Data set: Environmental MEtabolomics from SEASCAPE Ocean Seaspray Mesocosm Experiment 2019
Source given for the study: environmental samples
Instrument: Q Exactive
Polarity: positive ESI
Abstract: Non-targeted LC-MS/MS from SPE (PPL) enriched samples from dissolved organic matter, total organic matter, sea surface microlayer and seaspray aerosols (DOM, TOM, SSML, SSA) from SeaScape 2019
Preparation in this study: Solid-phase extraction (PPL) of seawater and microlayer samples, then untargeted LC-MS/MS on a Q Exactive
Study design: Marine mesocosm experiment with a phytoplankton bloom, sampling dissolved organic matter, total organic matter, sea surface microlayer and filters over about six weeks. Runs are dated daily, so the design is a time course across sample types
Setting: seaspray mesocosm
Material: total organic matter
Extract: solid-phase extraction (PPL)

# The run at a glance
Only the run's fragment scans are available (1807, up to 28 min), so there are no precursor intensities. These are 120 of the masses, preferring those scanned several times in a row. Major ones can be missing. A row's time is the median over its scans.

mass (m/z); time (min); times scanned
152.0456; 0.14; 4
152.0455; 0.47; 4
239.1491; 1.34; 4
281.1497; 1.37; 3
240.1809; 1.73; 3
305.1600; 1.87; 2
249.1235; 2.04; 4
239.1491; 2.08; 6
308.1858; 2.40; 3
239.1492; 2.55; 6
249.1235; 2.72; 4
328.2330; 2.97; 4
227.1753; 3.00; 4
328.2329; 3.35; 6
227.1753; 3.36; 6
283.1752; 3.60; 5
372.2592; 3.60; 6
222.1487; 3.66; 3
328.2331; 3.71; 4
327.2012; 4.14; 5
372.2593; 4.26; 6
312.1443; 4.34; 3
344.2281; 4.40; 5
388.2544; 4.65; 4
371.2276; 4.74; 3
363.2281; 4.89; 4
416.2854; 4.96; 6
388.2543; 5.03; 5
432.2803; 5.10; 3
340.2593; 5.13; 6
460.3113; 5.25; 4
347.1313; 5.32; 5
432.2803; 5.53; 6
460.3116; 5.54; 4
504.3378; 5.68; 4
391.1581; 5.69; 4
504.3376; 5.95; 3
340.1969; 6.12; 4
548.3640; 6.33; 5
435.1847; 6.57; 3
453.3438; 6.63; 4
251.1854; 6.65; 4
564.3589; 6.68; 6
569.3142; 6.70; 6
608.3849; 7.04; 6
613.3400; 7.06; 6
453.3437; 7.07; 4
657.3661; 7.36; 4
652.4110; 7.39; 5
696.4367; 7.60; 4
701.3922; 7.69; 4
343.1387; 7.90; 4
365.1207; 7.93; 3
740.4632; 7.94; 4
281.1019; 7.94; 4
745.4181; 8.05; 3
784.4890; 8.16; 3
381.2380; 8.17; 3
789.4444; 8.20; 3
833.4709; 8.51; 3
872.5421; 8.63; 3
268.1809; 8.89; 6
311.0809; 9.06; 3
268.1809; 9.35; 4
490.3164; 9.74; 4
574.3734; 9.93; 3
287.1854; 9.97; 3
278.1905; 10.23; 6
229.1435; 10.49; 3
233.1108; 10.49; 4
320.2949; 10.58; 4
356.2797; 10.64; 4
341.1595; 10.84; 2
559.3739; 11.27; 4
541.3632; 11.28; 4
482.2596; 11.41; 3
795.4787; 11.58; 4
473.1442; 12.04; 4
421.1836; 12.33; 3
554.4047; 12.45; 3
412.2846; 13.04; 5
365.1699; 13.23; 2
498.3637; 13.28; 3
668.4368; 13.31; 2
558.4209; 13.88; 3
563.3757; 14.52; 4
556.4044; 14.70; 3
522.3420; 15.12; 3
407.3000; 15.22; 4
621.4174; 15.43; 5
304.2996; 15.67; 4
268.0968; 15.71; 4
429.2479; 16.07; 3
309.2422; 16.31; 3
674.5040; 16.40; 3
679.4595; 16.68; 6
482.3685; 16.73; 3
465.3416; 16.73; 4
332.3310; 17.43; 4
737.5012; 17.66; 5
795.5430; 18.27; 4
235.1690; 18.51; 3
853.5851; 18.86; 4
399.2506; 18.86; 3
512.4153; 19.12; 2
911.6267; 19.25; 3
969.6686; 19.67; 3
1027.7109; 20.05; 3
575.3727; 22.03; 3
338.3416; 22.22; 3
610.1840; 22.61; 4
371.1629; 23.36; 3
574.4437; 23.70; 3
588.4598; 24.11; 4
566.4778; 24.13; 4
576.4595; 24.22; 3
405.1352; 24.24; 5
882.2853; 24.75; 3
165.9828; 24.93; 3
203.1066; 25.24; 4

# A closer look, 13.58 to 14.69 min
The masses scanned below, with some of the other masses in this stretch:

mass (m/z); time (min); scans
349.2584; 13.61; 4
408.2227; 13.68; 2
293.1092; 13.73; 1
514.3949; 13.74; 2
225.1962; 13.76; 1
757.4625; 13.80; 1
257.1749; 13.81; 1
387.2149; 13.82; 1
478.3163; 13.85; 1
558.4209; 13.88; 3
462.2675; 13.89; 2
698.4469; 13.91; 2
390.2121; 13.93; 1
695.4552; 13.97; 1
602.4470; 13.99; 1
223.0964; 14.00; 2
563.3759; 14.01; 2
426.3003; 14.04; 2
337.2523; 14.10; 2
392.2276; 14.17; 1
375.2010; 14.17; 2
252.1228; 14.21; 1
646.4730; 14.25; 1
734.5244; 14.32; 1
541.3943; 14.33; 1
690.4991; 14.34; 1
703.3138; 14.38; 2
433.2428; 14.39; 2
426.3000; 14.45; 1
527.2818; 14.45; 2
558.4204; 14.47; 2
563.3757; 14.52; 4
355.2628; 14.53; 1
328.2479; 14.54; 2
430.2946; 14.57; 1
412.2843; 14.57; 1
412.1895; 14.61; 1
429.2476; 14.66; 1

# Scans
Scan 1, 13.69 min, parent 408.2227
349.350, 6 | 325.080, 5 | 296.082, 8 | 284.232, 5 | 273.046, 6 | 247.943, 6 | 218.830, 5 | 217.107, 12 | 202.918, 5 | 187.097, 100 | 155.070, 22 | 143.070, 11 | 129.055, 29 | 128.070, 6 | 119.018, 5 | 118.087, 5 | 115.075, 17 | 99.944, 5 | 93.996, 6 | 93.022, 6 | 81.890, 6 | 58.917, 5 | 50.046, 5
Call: Ion formula probably C18H34NO9+. Confidence 0.70.
Annotated peaks:
- 115.075: C6H11O2+
- 128.070: C6H10NO2+
- 129.055: C6H9O3+
- 143.070: C7H11O3+
- 155.070: C8H11O3+
- 187.097: C9H15O4+
- 217.107: C10H17O5+

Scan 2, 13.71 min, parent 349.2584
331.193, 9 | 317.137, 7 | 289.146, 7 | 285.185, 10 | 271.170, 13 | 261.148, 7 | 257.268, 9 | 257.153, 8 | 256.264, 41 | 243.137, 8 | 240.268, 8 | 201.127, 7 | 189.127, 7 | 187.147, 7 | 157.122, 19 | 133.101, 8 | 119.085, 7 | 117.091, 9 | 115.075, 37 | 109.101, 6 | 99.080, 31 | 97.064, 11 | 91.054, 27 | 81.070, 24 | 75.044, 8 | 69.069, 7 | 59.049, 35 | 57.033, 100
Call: Ion formula C18H37O6+; adduct and structure open. Confidence 0.99. Class: Organooxygen compounds.
Possible structures for C18H36O6 [M+H]+ (probability):
- C=CCOCC(C)OCC(C)OCC(C)OCC(C)OCC(C)O, p=6%
- C=CCOC(C)COC(C)COC(C)COC(C)COC(C)CO, p=6%
- none of these, p=88%
Annotated peaks:
- 57.033: C3H5O+
- 59.049: C3H7O+
- 69.069: C5H9+
- 75.044: C3H7O2+
- 81.070: C6H9+
- 91.054: C7H7+
- 97.064: C6H9O+
- 99.080: C6H11O+
- 109.101: C8H13+
- 115.075: C6H11O2+
- 117.091: C6H13O2+
- 119.085: C9H11+
- 133.101: C10H13+
- 157.122: C9H17O2+
- 189.127: C13H17O+

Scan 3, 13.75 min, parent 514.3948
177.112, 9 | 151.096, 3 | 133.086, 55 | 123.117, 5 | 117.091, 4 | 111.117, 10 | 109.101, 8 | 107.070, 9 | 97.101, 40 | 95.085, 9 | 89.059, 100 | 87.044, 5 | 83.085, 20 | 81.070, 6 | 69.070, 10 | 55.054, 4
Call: C25H56NO9+; most likely C25H52O9 as [M+NH4]+. No structure assigned. Confidence 0.99.
Possible structures for C25H52O9 [M+NH4]+ (probability):
- CCCCCCCCCC(O)COCCOCCOCCOCCOCCOCCOCCO, p=19%
- OCCCCCCCCCCCOCCOCCOCCOCCOCCOCCOCCO (in silico), p=15%
- none of these, p=66%
Annotated peaks:
- 69.070: C5H9+
- 81.070: C6H9+
- 83.085: C6H11+
- 87.044: C4H7O2+
- 89.059: C4H9O2+
- 95.085: C7H11+
- 97.101: C7H13+
- 107.070: C4H11O3+
- 109.101: C8H13+
- 111.117: C8H15+
- 117.091: C6H13O2+
- 123.117: C9H15+
- 133.086: C6H13O3+
- 177.112: C8H17O4+

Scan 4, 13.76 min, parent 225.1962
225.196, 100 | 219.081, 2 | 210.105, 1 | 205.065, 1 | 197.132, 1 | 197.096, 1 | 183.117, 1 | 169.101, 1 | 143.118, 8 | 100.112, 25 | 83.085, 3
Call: Dicyclohexylurea, O=C(NC1CCCCC1)NC1CCCCC1; C13H24N2O, [M+H]+. No standard was run. Confidence 0.96. Class: Organic carbonic acids and derivatives.
Possible structures for C13H24N2O [M+H]+ (probability):
- Dicyclohexylurea, O=C(NC1CCCCC1)NC1CCCCC1, p=96%
- none of these, p=4%
Annotated peaks:
- 83.085: C6H11+
- 100.112: C6H14N+
- 143.118: C7H15N2O+ (loss of C6H10)
- 225.196: precursor

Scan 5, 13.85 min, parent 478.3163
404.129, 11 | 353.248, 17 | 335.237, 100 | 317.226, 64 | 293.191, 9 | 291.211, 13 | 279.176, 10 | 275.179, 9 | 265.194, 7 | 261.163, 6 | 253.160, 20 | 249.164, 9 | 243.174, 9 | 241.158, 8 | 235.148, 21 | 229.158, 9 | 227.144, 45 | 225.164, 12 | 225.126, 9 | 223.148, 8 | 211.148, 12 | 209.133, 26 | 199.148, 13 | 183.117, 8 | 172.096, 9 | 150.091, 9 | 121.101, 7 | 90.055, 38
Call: C27H44NO6+; most likely C27H43NO6 as [M+H]+. No structure assigned. Confidence 0.95. Class: Steroids and steroid derivatives.
Annotated peaks:
- 90.055: C3H8NO2+
- 121.101: C9H13+
- 150.091: C9H12NO+
- 172.096: C8H14NO3+
- 183.117: C14H15+
- 199.148: C15H19+
- 209.133: C16H17+
- 211.148: C16H19+
- 223.148: C17H19+
- 225.164: C17H21+
- 227.144: C16H19O+
- 229.158: C16H21O+
- 235.148: C18H19+
- 241.158: C17H21O+
- 243.174: C17H23O+
- 249.164: C19H21+
- 261.163: C20H21+
- 317.226: C24H29+
- 335.237: C24H31O+
- 353.248: C24H33O2+

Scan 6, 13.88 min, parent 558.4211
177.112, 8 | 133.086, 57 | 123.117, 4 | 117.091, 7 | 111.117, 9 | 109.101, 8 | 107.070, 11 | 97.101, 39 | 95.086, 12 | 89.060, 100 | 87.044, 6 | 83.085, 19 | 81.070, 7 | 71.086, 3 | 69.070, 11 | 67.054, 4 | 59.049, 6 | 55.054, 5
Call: C27H60NO10+; most likely C27H56O10 as [M+NH4]+. No structure assigned. Confidence 0.96. Class: Organooxygen compounds.
Possible structures for C27H56O10 [M+NH4]+ (probability):
- OCCCCCCCCCCCOCCOCCOCCOCCOCCOCCOCCOCCO (in silico), p=9%
- CCCCCCCCCC(O)COCCOCCOCCOCCOCCOCCOCCOCCO, p=6%
- none of these, p=85%
Annotated peaks:
- 55.054: C4H7+
- 59.049: C3H7O+
- 69.070: C5H9+
- 81.070: C6H9+
- 83.085: C6H11+
- 87.044: C4H7O2+
- 89.060: C4H9O2+
- 95.086: C7H11+
- 97.101: C7H13+
- 107.070: C4H11O3+
- 109.101: C8H13+
- 111.117: C8H15+
- 117.091: C6H13O2+
- 133.086: C6H13O3+
- 177.112: C8H17O4+

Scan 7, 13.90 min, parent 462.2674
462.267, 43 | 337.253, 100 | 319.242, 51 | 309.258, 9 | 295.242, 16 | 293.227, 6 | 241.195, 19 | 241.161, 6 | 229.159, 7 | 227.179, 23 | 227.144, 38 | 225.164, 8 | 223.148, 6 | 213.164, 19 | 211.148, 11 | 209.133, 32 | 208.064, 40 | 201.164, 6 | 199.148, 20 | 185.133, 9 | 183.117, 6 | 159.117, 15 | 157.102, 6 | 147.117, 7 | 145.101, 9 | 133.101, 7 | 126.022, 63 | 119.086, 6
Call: Ion formula probably C26H40NO4S+. Confidence 0.64.
Annotated peaks:
- 119.086: C9H11+
- 126.022: C2H8NO3S+
- 133.101: C10H13+
- 145.101: C11H13+
- 147.117: C11H15+
- 157.102: C12H13+
- 159.117: C12H15+
- 183.117: C14H15+
- 185.133: C14H17+
- 199.148: C15H19+
- 201.164: C15H21+
- 208.064: C7H14NO4S+
- 209.133: C16H17+
- 211.148: C16H19+
- 213.164: C16H21+
- 223.148: C17H19+
- 225.164: C17H21+
- 227.144: C16H19O+
- 227.179: C17H23+
- 229.159: C16H21O+
- 241.161: C14H25OS+
- 241.195: C18H25+
- 293.227: C22H29+
- 295.242: C22H31+
- 309.258: C23H33+
- 319.242: C24H31+
- 337.253: C24H33O+
- 462.267: precursor

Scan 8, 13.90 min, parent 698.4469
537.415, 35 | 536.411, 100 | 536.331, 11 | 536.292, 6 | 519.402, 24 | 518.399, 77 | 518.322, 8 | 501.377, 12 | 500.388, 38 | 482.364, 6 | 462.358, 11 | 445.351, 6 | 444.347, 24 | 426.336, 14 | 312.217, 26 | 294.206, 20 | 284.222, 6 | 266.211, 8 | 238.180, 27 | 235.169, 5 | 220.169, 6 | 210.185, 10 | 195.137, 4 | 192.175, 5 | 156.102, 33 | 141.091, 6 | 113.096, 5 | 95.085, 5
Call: Tentative formulas, best first: C37H64NO11+ 0.83. Assuming C37H64NO11+: peaks explained: 536.411 C35H54NO3+, 518.399 C35H52NO2+, 501.377 C28H53O7+, 500.388 C35H50NO+, 462.358 C28H48NO4+, 444.347 C28H46NO3+, 426.336 C28H44NO2+, 312.217 C17H30NO4+, 294.206 C17H28NO3+, 284.222 C16H30NO3+, 266.211 C16H28NO2+, 238.180 C14H24NO2+, 235.169 C15H23O2+, 220.169 C14H22NO+, 210.185 C13H24NO+, 192.175 C13H22N+, 156.102 C8H14NO2+, 141.091 C8H13O2+, 113.096 C7H13O+, 95.085 C7H11+. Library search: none.

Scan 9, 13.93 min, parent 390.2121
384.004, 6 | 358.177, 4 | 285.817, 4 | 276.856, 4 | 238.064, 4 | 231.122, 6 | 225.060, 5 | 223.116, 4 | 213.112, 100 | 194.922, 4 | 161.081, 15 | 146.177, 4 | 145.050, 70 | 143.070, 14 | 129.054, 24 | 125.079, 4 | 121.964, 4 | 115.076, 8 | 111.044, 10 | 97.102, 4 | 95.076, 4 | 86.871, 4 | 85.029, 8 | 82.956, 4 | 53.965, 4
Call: Ion formula probably C18H32NO8+. Confidence 0.59.
Annotated peaks:
- 85.029: C4H5O2+
- 111.044: C6H7O2+
- 115.076: C6H11O2+
- 129.054: C6H9O3+
- 143.070: C7H11O3+
- 145.050: C6H9O4+
- 161.081: C7H13O4+
- 213.112: C11H17O4+
- 225.060: C7H13O8+
- 231.122: C11H19O5+

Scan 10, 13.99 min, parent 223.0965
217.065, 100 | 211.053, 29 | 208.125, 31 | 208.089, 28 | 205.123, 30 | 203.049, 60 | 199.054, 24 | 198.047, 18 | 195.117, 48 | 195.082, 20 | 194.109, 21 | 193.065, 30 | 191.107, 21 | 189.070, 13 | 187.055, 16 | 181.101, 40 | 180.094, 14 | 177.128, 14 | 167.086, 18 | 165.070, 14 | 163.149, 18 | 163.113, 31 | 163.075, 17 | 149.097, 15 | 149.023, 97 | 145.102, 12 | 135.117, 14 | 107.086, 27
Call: Ion formula C12H15O4+; adduct and structure open. A better scan would help confirm this.

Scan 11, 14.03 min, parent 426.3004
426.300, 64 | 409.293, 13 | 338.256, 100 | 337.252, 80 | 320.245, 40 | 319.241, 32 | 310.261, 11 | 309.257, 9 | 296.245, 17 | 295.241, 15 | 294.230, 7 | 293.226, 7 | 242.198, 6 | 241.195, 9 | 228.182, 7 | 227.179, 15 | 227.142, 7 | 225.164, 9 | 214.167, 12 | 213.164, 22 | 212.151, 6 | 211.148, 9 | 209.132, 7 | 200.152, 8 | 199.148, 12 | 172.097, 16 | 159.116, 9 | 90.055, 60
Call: C27H40NO3+; most likely C27H43NO5 as [M+H-2H2O]+. No structure assigned. Confidence 0.87. Class: Steroids and steroid derivatives.
Annotated peaks:
- 90.055: C3H8NO2+
- 159.116: C12H15+
- 172.097: C8H14NO3+
- 199.148: C15H19+
- 209.132: C16H17+
- 211.148: C16H19+
- 213.164: C16H21+
- 225.164: C17H21+
- 227.142: C16H19O+
- 227.179: C17H23+
- 241.195: C18H25+
- 293.226: C22H29+
- 309.257: C23H33+
- 319.241: C24H31+
- 337.252: C24H33O+ (loss of C3H7NO2)
- 426.300: precursor

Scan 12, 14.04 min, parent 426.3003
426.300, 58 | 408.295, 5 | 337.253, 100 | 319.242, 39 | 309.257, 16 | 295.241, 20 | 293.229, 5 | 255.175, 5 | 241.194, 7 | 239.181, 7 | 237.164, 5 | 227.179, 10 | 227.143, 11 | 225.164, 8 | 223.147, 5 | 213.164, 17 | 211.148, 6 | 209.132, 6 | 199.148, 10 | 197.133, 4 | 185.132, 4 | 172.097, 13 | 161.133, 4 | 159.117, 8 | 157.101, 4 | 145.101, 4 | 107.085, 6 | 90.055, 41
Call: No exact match. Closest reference: Ala-CA, CC(NC(=O)CCC(C)C1CCC2C3C(O)CC4CC(O)CCC4(C)C3CC(O)C12C)C(=O)O ([M+H-2H2O]+ 444.3108), shifted by -18.0106 (-H2O). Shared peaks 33, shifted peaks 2. Ion formula C27H40NO3+. The scaffold is a hypothesis.
Annotated peaks:
- 90.055: C3H8NO2+
- 107.085: C8H11+
- 145.101: C11H13+
- 157.101: C12H13+
- 159.117: C12H15+
- 161.133: C12H17+
- 172.097: C8H14NO3+
- 185.132: C14H17+
- 199.148: C15H19+
- 209.132: C16H17+
- 211.148: C16H19+
- 213.164: C16H21+
- 223.147: C17H19+
- 225.164: C17H21+
- 227.143: C16H19O+
- 227.179: C17H23+
- 237.164: C18H21+
- 241.194: C18H25+
- 255.175: C18H23O+
- 295.241: C22H31+
- 309.257: C23H33+
- 319.242: C24H31+
- 337.253: C24H33O+ (loss of C3H7NO2)
- 426.300: precursor

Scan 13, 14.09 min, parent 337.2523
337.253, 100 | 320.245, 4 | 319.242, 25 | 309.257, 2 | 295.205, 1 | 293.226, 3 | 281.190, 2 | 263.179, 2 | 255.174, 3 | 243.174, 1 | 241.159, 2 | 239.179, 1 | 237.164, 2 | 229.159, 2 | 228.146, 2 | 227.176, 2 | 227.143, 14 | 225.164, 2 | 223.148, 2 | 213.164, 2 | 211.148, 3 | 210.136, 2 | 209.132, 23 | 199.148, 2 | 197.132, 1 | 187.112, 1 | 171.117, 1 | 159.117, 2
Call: Ion formula probably C24H33O+. Confidence 0.84.
Annotated peaks:
- 159.117: C12H15+
- 171.117: C13H15+
- 187.112: C13H15O+
- 197.132: C15H17+
- 199.148: C15H19+
- 209.132: C16H17+
- 211.148: C16H19+
- 213.164: C16H21+
- 223.148: C17H19+
- 225.164: C17H21+
- 227.143: C16H19O+
- 229.159: C16H21O+
- 237.164: C18H21+
- 239.179: C18H23+ (loss of C6H10O)
- 241.159: C17H21O+ (loss of C7H12)
- 243.174: C17H23O+ (loss of C7H10)
- 255.174: C18H23O+ (loss of C6H10)
- 263.179: C20H23+ (loss of C4H10O)
- 281.190: C20H25O+ (loss of C4H8)
- 293.226: C22H29+ (loss of C2H4O)
- 295.205: C21H27O+ (loss of C3H6)
- 309.257: C23H33+ (loss of CO)
- 319.242: C24H31+ (loss of H2O)
- 337.253: precursor

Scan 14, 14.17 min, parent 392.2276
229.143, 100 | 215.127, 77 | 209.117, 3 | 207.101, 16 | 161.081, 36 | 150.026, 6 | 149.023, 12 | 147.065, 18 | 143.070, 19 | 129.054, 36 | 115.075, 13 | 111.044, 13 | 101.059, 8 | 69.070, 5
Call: C18H34NO8+; most likely C18H30O8 as [M+NH4]+. No structure assigned. Confidence 0.99. Class: Carboxylic acids and derivatives.
Possible structures for C18H30O8 [M+NH4]+ (probability):
- CC(C)(COC(=O)CCCCCC(=O)O)COC(=O)CCCCC(=O)O (in silico), p=15%
- none of these, p=85%
Annotated peaks:
- 69.070: C5H9+
- 101.059: C5H9O2+
- 111.044: C6H7O2+
- 115.075: C6H11O2+
- 129.054: C6H9O3+
- 143.070: C7H11O3+
- 147.065: C6H11O4+
- 149.023: C8H5O3+
- 161.081: C7H13O4+
- 207.101: C12H15O3+
- 215.127: C11H19O4+
- 229.143: C12H21O4+

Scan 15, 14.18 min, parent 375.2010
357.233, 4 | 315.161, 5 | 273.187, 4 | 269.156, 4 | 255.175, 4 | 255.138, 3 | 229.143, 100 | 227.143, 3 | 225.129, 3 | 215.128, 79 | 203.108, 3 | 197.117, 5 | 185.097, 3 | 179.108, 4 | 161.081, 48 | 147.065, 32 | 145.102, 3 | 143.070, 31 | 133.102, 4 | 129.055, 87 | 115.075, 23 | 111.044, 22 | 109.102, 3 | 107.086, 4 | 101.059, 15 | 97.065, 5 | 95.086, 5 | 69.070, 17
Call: Appears at about the same time as scan 14, and together they fit one molecule, C18H30O8, as [M+NH4]+ there and [M+H]+ here. The ion is then C18H31O8+.
Annotated peaks:
- 69.070: C5H9+
- 95.086: C7H11+
- 97.065: C6H9O+
- 101.059: C5H9O2+
- 111.044: C6H7O2+
- 115.075: C6H11O2+
- 129.055: C6H9O3+
- 133.102: C10H13+
- 143.070: C7H11O3+
- 147.065: C6H11O4+
- 161.081: C7H13O4+
- 197.117: C11H17O3+
- 215.128: C11H19O4+
- 229.143: C12H21O4+

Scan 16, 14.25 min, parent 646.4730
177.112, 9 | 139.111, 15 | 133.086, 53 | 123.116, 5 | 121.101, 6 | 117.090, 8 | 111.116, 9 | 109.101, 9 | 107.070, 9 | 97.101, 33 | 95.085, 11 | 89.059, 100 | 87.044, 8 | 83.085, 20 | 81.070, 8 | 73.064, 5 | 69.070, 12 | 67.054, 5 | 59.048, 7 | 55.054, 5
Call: C31H68NO12+; most likely C31H64O12 as [M+NH4]+. No structure assigned. Confidence 0.98.
Possible structures for C31H64O12 [M+NH4]+ (probability):
- OCCCCCCCCCCCOCCOCCOCCOCCOCCOCCOCCOCCOCCOCCO (in silico), p=4%
- CCCCCCCCCC(O)COCCOCCOCCOCCOCCOCCOCCOCCOCCOCCO (in silico), p=4%
- CCCCCCCCCCC(O)OCCOCCOCCOCCOCCOCCOCCOCCOCCOCCO (in silico), p=3%
- none of these, p=89%
Annotated peaks:
- 55.054: C4H7+
- 59.048: C3H7O+
- 67.054: C5H7+
- 69.070: C5H9+
- 73.064: C4H9O+
- 81.070: C6H9+
- 83.085: C6H11+
- 87.044: C4H7O2+
- 89.059: C4H9O2+
- 95.085: C7H11+
- 97.101: C7H13+
- 107.070: C4H11O3+
- 109.101: C8H13+
- 111.116: C8H15+
- 117.090: C6H13O2+
- 121.101: C9H13+
- 123.116: C9H15+
- 133.086: C6H13O3+
- 139.111: C9H15O+
- 177.112: C8H17O4+

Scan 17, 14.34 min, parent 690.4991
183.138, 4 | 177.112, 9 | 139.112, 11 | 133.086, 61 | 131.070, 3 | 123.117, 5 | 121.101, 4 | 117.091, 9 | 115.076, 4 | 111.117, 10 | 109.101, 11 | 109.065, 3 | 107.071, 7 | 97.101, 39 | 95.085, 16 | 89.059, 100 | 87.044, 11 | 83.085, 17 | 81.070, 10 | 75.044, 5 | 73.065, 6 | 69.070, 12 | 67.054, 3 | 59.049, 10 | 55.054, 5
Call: C33H72NO13+; most likely C33H68O13 as [M+NH4]+. No structure assigned. Confidence 0.95. Class: Organooxygen compounds.
Possible structures for C33H68O13 [M+NH4]+ (probability):
- OCCCCCCCCCCCOCCOCCOCCOCCOCCOCCOCCOCCOCCOCCOCCO (in silico), p=11%
- none of these, p=89%
Annotated peaks:
- 55.054: C4H7+
- 59.049: C3H7O+
- 69.070: C5H9+
- 73.065: C4H9O+
- 75.044: C3H7O2+
- 81.070: C6H9+
- 83.085: C6H11+
- 87.044: C4H7O2+
- 89.059: C4H9O2+
- 95.085: C7H11+
- 97.101: C7H13+
- 107.071: C4H11O3+
- 109.101: C8H13+
- 111.117: C8H15+
- 115.076: C6H11O2+
- 117.091: C6H13O2+
- 123.117: C9H15+
- 133.086: C6H13O3+
- 139.112: C9H15O+
- 177.112: C8H17O4+

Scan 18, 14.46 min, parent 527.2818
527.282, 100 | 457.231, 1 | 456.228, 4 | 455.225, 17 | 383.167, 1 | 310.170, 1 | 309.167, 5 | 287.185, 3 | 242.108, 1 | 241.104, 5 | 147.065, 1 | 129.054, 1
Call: C25H44NaO10+; most likely C25H44O10 as [M+Na]+. No structure assigned. Confidence 0.94.
Possible structures for C25H44O10 [M+Na]+ (probability):
- CCC(O)COC(=O)CCCCC(=O)OCC(C)(C)COC(=O)CCCCC(=O)OCC(O)CC (in silico), p=9%
- CC(C)(COC(=O)CCCCC(=O)OCCCCO)COC(=O)CCCCC(=O)OCCCCO (in silico), p=3%
- none of these, p=88%
Annotated peaks:
- 129.054: C6H9O3+
- 147.065: C6H11O4+
- 241.104: C10H18NaO5+
- 287.185: C15H27O5+
- 309.167: C15H26NaO5+
- 383.167: C17H28NaO8+
- 455.225: C21H36NaO9+ (loss of C4H8O)
- 527.282: precursor

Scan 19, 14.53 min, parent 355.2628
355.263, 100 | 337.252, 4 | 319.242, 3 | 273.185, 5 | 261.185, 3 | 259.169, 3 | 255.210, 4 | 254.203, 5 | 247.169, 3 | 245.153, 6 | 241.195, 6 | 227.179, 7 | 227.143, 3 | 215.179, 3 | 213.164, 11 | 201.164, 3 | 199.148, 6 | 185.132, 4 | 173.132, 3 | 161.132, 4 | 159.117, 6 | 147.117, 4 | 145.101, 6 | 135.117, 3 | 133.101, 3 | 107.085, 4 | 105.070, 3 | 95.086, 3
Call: Ion formula C24H35O2+; adduct and structure open. Confidence 1.00. Class: Steroids and steroid derivatives.
Annotated peaks:
- 105.070: C8H9+
- 107.085: C8H11+
- 133.101: C10H13+
- 135.117: C10H15+
- 145.101: C11H13+
- 147.117: C11H15+
- 159.117: C12H15+
- 161.132: C12H17+
- 173.132: C13H17+
- 185.132: C14H17+
- 199.148: C15H19+
- 201.164: C15H21+
- 213.164: C16H21+
- 215.179: C16H23+
- 227.143: C16H19O+
- 227.179: C17H23+
- 241.195: C18H25+
- 245.153: C16H21O2+
- 247.169: C16H23O2+
- 254.203: C19H26+•
- 255.210: C19H27+
- 259.169: C17H23O2+ (loss of C7H12)
- 261.185: C17H25O2+ (loss of C7H10)
- 273.185: C18H25O2+ (loss of C6H10)
- 319.242: C24H31+ (loss of 2 H2O)
- 337.252: C24H33O+ (loss of H2O)
- 355.263: precursor

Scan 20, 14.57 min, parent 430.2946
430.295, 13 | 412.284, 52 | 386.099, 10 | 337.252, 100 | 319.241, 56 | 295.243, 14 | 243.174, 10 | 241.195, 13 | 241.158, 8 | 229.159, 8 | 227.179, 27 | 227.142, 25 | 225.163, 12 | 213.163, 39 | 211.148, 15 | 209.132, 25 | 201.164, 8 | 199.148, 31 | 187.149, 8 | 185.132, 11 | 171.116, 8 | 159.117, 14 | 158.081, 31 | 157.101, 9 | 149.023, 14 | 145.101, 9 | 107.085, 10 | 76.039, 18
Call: [M+H-2H2O]+, C26H43NO6, CC(CCC(=O)NCC(=O)O)C1CCC2C3C(O)CC4CC(O)CCC4(C)C3CC(O)C12C, glycocholic acid [level 2]. Class: Lipids and lipid-like molecules > Steroids and steroid derivatives.
Annotated peaks:
- 76.039: C2H6NO2+
- 107.085: C8H11+
- 145.101: C11H13+
- 157.101: C12H13+
- 158.081: C7H12NO3+
- 159.117: C12H15+
- 171.116: C13H15+
- 185.132: C14H17+
- 187.149: C14H19+
- 199.148: C15H19+
- 201.164: C15H21+
- 209.132: C16H17+
- 211.148: C16H19+
- 213.163: C16H21+
- 225.163: C17H21+
- 227.142: C16H19O+
- 227.179: C17H23+
- 229.159: C16H21O+
- 241.158: C17H21O+
- 241.195: C18H25+
- 243.174: C17H23O+
- 319.241: C24H31+
- 337.252: C24H33O+ (loss of C2H7NO3)
- 412.284: C26H38NO3+ (loss of H2O)
- 430.295: precursor

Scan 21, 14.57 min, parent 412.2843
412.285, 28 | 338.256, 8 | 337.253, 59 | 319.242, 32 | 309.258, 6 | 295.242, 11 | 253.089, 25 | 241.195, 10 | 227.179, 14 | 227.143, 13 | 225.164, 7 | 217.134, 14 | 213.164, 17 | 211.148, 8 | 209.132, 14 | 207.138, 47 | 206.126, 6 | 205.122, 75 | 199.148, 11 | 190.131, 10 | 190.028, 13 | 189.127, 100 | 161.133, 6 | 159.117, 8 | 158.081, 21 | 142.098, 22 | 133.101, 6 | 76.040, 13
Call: C26H38NO3+; most likely C26H41NO5 as [M+H-2H2O]+. No structure assigned. Confidence 0.94. Class: Steroids and steroid derivatives.
Annotated peaks:
- 76.040: C2H6NO2+
- 133.101: C10H13+
- 158.081: C7H12NO3+
- 159.117: C12H15+
- 161.133: C12H17+
- 189.127: C13H17O+
- 199.148: C15H19+
- 205.122: C13H17O2+
- 207.138: C13H19O2+
- 209.132: C16H17+
- 211.148: C16H19+
- 213.164: C16H21+
- 225.164: C17H21+
- 227.143: C16H19O+
- 227.179: C17H23+
- 241.195: C18H25+
- 295.242: C22H31+
- 309.258: C23H33+
- 319.242: C24H31+ (loss of C2H7NO3)
- 337.253: C24H33O+ (loss of C2H5NO2)
- 412.285: precursor

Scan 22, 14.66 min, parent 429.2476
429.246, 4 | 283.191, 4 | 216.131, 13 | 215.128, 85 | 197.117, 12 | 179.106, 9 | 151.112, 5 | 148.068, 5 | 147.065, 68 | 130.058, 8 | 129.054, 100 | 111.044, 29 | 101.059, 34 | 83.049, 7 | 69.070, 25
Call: Ion formula C22H37O8+; adduct and structure open. Confidence 0.99.
Annotated peaks:
- 69.070: C5H9+
- 83.049: C5H7O+
- 101.059: C5H9O2+
- 111.044: C6H7O2+
- 129.054: C6H9O3+
- 147.065: C6H11O4+
- 151.112: C10H15O+
- 179.106: C11H15O2+
- 197.117: C11H17O3+
- 215.128: C11H19O4+
- 283.191: C16H27O4+
- 429.246: precursor

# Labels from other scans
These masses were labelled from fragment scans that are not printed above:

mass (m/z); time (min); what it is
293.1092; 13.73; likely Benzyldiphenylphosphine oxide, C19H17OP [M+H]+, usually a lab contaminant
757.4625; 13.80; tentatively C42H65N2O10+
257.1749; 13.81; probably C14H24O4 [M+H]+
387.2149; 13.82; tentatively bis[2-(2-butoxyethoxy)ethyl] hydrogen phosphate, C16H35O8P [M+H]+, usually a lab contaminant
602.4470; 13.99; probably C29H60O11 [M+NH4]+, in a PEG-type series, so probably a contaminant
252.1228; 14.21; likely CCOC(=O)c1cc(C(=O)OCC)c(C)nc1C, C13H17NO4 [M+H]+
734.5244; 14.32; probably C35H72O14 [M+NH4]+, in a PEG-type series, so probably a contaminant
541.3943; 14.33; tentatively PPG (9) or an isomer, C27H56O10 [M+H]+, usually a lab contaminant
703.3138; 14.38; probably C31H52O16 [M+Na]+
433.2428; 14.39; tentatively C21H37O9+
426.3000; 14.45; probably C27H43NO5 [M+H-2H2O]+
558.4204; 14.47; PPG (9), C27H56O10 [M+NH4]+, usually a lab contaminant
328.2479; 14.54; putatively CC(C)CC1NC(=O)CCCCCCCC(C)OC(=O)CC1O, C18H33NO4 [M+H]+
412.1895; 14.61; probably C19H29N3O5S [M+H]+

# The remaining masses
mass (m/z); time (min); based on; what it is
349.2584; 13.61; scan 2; C18H37O6+
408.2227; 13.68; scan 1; tentatively C18H34NO9+
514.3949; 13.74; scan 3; probably C25H52O9 [M+NH4]+, in a PEG-type series, so probably a contaminant
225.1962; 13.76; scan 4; Dicyclohexylurea, C13H24N2O [M+H]+, usually a lab contaminant
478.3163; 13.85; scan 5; probably C27H43NO6 [M+H]+
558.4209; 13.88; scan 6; probably C27H56O10 [M+NH4]+, in a PEG-type series, so probably a contaminant
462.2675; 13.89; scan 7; tentatively C26H40NO4S+
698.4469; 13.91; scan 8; unlabelled
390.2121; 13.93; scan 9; tentatively C18H32NO8+
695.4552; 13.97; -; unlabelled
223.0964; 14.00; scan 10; probably C12H15O4+
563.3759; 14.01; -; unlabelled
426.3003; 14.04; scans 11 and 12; probably C27H43NO5 [M+H-2H2O]+
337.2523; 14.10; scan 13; tentatively C24H33O+
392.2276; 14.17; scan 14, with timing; probably [M+NH4]+ of the molecule that gives 375.2010 (C18H30O8)
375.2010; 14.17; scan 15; probably C18H30O8 [M+H]+
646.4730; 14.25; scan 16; probably C31H64O12 [M+NH4]+, in a PEG-type series, so probably a contaminant
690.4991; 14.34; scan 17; probably C33H68O13 [M+NH4]+, in a PEG-type series, so probably a contaminant
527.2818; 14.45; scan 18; probably C25H44O10 [M+Na]+
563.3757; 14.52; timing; probably [M+Na]+ of the molecule that gives 558.4204 (PPG (9)), usually a lab contaminant
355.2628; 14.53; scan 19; C24H35O2+
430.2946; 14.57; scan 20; putatively glycocholic acid, C26H43NO6 [M+H-2H2O]+
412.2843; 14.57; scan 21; probably C26H41NO5 [M+H-2H2O]+
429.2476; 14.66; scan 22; C22H37O8+

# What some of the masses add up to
- At 14.17 min, 2 masses probably come from one molecule, C18H30O8: 375.2010 [M+H]+ and 392.2276 [M+NH4]+.
- At 14.47 min, 2 masses probably come from one molecule, PPG (9) (C27H56O10), usually a lab contaminant: 558.4204 [M+NH4]+ and 563.3757 [M+Na]+.